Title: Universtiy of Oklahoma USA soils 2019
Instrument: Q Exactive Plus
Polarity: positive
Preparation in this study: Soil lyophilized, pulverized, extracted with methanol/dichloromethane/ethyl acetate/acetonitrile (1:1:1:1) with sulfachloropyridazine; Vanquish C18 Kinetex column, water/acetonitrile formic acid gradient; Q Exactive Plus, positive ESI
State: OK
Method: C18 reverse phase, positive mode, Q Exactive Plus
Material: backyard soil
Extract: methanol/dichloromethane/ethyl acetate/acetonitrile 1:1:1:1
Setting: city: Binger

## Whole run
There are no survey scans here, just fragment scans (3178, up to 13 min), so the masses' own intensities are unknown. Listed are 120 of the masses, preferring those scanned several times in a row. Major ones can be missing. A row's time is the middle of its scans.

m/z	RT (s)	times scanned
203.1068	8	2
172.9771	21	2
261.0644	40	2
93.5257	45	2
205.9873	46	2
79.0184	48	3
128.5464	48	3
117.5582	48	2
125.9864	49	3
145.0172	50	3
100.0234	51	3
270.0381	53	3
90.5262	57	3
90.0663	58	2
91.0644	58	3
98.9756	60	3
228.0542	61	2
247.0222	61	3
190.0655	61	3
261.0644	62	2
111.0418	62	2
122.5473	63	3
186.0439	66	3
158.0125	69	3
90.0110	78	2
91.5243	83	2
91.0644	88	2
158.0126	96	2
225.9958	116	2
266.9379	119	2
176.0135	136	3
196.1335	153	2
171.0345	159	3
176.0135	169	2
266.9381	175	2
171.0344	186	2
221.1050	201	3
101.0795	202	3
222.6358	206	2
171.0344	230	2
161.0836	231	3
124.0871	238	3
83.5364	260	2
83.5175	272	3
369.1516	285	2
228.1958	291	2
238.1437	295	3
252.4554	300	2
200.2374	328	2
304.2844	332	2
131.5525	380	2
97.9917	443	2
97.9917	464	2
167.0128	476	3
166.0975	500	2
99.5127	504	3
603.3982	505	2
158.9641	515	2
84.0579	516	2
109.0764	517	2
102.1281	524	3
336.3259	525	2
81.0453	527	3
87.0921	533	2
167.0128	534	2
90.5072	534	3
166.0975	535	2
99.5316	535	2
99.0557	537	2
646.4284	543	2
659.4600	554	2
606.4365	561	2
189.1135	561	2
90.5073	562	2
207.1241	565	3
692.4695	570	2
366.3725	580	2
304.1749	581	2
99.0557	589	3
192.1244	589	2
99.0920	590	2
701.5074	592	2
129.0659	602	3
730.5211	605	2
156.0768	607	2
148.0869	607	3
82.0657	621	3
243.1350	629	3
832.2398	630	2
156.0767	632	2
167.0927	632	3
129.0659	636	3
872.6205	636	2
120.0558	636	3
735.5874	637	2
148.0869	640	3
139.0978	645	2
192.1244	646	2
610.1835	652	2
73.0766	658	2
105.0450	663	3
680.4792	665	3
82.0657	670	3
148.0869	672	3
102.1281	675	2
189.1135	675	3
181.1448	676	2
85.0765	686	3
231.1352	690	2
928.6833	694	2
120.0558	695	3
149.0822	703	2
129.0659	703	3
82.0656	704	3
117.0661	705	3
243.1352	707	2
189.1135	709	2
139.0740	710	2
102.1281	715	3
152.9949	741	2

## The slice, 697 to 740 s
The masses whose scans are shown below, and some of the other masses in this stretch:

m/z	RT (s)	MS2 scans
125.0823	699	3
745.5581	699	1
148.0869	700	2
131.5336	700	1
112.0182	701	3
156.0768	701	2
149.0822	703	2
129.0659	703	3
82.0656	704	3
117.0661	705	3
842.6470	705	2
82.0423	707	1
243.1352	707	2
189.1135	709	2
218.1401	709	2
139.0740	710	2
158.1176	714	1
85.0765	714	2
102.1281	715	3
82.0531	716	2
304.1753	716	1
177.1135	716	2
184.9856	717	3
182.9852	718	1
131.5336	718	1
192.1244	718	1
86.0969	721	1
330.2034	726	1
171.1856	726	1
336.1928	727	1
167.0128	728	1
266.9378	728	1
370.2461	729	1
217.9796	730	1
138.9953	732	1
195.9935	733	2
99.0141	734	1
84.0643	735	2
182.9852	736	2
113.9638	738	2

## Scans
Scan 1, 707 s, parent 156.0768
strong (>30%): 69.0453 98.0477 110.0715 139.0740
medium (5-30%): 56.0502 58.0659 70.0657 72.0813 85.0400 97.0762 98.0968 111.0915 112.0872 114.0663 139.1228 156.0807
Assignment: Likely histidine, NC(Cc1c[nH]cn1)C(=O)O (C6H9N3O2, [M+H]+). Estimated probability 0.76.
Annotated peaks:
- 139.0740: C6H9N3O+•
- 114.0663: C4H8N3O+
- 112.0872: C5H10N3+
- 110.0715: C5H8N3+ histidine immonium
- 97.0762: C5H9N2+
- 85.0400: C3H5N2O+
- 72.0813: C4H10N+
- 70.0657: C4H8N+
- 69.0453: C3H5N2+
- 58.0659: C3H8N+
- 56.0502: C3H6N+
Ranked candidates for C6H9N3O2 [M+H]+:
- histidine, NC(Cc1c[nH]cn1)C(=O)O, p=0.76
- not listed, p=0.24

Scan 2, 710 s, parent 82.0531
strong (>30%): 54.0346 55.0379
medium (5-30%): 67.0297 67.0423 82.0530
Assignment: Low-mass fragments fit 67.0297 C3H3N2+, 54.0346 C3H4N+. No formula scored well. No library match.

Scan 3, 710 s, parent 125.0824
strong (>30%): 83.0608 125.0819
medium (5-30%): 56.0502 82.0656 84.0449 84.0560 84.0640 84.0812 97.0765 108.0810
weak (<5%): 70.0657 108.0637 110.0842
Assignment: Tentative formulas, best first: C5H9N4+ 0.52. If right, neutral C5H8N4, [M+H]+. If C5H9N4+: fragment formulas: 84.0560 C3H6N3+, 83.0608 C4H7N2+, 70.0657 C4H8N+, 56.0502 C3H6N+. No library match.

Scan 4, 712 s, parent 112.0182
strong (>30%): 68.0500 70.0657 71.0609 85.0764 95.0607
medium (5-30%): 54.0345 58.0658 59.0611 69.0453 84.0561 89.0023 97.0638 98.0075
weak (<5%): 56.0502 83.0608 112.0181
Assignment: No formula scored well. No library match.

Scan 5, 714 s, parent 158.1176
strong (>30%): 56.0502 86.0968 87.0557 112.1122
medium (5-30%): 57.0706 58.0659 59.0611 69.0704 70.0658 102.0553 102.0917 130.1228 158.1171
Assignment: C8H16NO2+; most likely C8H15NO2 as [M+H]+. No structure assigned. Estimated probability 0.86.
Annotated peaks:
- 158.1171: precursor
- 130.1228: C7H16NO+
- 112.1122: C7H14N+
- 102.0917: C5H12NO+
- 102.0553: C4H8NO2+
- 86.0968: C5H12N+
- 70.0658: C4H8N+
- 69.0704: C5H9+
- 58.0659: C3H8N+
- 57.0706: C4H9+
- 56.0502: C3H6N+
Ranked candidates for C8H15NO2 [M+H]+:
- 2-(ethenylamino)-4-methylpentanoic acid, C=CNC(CC(C)C)C(=O)O, p=0.13
- 2-methyl-4-(2-methylpropyl)-1,3-oxazolidin-5-one, CC(C)CC1NC(C)OC1=O, p=0.04
- not listed, p=0.83

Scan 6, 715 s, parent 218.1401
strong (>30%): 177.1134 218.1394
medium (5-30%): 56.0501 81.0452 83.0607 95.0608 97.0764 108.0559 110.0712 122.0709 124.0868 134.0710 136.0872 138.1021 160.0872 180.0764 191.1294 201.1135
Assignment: The ion is C11H16N5+. This scan alone may not settle the call. Estimated probability 0.93.
Annotated peaks:
- 218.1394: precursor
- 201.1135: C11H13N4+
- 191.1294: C10H15N4+
- 160.0872: C9H10N3+
- 138.1021: C7H12N3+
- 136.0872: C7H10N3+
- 134.0710: C7H8N3+
- 124.0868: C6H10N3+
- 122.0709: C6H8N3+
- 110.0712: C5H8N3+
- 108.0559: C5H6N3+
- 97.0764: C5H9N2+
- 95.0608: C5H7N2+
- 83.0607: C4H7N2+
- 81.0452: C4H5N2+
- 56.0501: C3H6N+

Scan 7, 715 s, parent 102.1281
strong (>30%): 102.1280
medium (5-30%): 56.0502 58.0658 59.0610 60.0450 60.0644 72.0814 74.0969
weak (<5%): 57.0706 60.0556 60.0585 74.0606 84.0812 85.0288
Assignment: The ion is C6H16N+.

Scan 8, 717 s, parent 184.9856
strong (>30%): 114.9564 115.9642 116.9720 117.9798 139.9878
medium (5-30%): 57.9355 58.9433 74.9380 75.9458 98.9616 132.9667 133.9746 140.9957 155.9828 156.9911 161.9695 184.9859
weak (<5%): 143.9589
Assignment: Likely inorganic or metal-containing ion. Estimated probability 0.80.

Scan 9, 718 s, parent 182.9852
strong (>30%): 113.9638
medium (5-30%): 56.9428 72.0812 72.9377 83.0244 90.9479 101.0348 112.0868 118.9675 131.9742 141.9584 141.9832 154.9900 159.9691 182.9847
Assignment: Likely inorganic or metal-containing ion. Estimated probability 0.80.

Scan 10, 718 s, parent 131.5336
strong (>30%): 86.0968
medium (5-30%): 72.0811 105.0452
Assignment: No formula scored well. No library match.

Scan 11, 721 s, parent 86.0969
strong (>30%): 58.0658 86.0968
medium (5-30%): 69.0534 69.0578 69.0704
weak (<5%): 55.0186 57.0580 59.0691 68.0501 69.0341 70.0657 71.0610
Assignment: C5H12N+; most likely C5H11N as [M+H]+. No structure assigned. Estimated probability 0.78.
Annotated peaks:
- 86.0968: precursor
- 70.0657: C4H8N+
- 69.0704: C5H9+
- 58.0658: C3H8N+
Ranked candidates for C5H11N [M+H]+:
- pentan-3-imine, CCC(=N)CC, p=0.06
- pentan-2-imine, CCCC(C)=N, p=0.04
- not listed, p=0.90

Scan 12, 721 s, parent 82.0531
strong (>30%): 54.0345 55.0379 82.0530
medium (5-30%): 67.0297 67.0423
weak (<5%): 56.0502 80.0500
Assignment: Low-mass fragments fit 67.0297 C3H3N2+, 54.0345 C3H4N+. No formula scored well. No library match.

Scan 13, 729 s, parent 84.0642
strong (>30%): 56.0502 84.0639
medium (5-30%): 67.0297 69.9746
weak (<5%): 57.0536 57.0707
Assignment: No formula scored well. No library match.

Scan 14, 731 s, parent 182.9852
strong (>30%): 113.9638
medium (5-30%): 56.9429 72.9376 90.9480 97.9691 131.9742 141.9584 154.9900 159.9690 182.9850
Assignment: Likely inorganic or metal-containing ion. Estimated probability 0.80.

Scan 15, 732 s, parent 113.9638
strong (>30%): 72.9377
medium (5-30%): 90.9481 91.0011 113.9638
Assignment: Likely iron adduct ion: FeC2H4NO+. Estimated probability 0.97.

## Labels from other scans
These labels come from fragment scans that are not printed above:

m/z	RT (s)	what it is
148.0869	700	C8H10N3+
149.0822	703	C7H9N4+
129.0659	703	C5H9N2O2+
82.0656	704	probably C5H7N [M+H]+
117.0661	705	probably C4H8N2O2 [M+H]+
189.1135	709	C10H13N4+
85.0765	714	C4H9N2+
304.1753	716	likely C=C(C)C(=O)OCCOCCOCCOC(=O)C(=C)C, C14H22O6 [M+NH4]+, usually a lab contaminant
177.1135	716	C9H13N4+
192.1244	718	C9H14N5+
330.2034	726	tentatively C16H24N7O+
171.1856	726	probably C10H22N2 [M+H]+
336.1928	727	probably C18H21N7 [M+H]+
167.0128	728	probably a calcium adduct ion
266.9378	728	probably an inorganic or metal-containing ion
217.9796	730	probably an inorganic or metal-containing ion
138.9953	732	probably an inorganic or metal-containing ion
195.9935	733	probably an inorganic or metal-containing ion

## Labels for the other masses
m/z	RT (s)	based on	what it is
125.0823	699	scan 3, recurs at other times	not assigned (perhaps background, or a peak's tail)
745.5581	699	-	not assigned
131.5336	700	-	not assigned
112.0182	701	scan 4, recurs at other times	not assigned (perhaps background, or a peak's tail)
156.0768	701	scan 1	likely histidine, C6H9N3O2 [M+H]+
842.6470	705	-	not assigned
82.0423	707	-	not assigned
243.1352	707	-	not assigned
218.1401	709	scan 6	probably C11H16N5+
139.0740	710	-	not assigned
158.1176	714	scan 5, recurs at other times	probably C8H15NO2 [M+H]+ (perhaps background, or a peak's tail)
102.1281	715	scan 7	probably C6H16N+
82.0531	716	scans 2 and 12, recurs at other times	not assigned (perhaps background, or a peak's tail)
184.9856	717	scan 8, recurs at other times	probably an inorganic or metal-containing ion (perhaps background, or a peak's tail)
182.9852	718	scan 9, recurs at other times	probably an inorganic or metal-containing ion (perhaps background, or a peak's tail)
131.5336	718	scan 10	not assigned
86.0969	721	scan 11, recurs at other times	probably C5H11N [M+H]+ (perhaps background, or a peak's tail)
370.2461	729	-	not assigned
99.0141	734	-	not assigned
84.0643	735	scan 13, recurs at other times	not assigned (perhaps background, or a peak's tail)
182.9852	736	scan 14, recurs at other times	probably an inorganic or metal-containing ion (perhaps background, or a peak's tail)
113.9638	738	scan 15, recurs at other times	probably an iron adduct ion (perhaps background, or a peak's tail)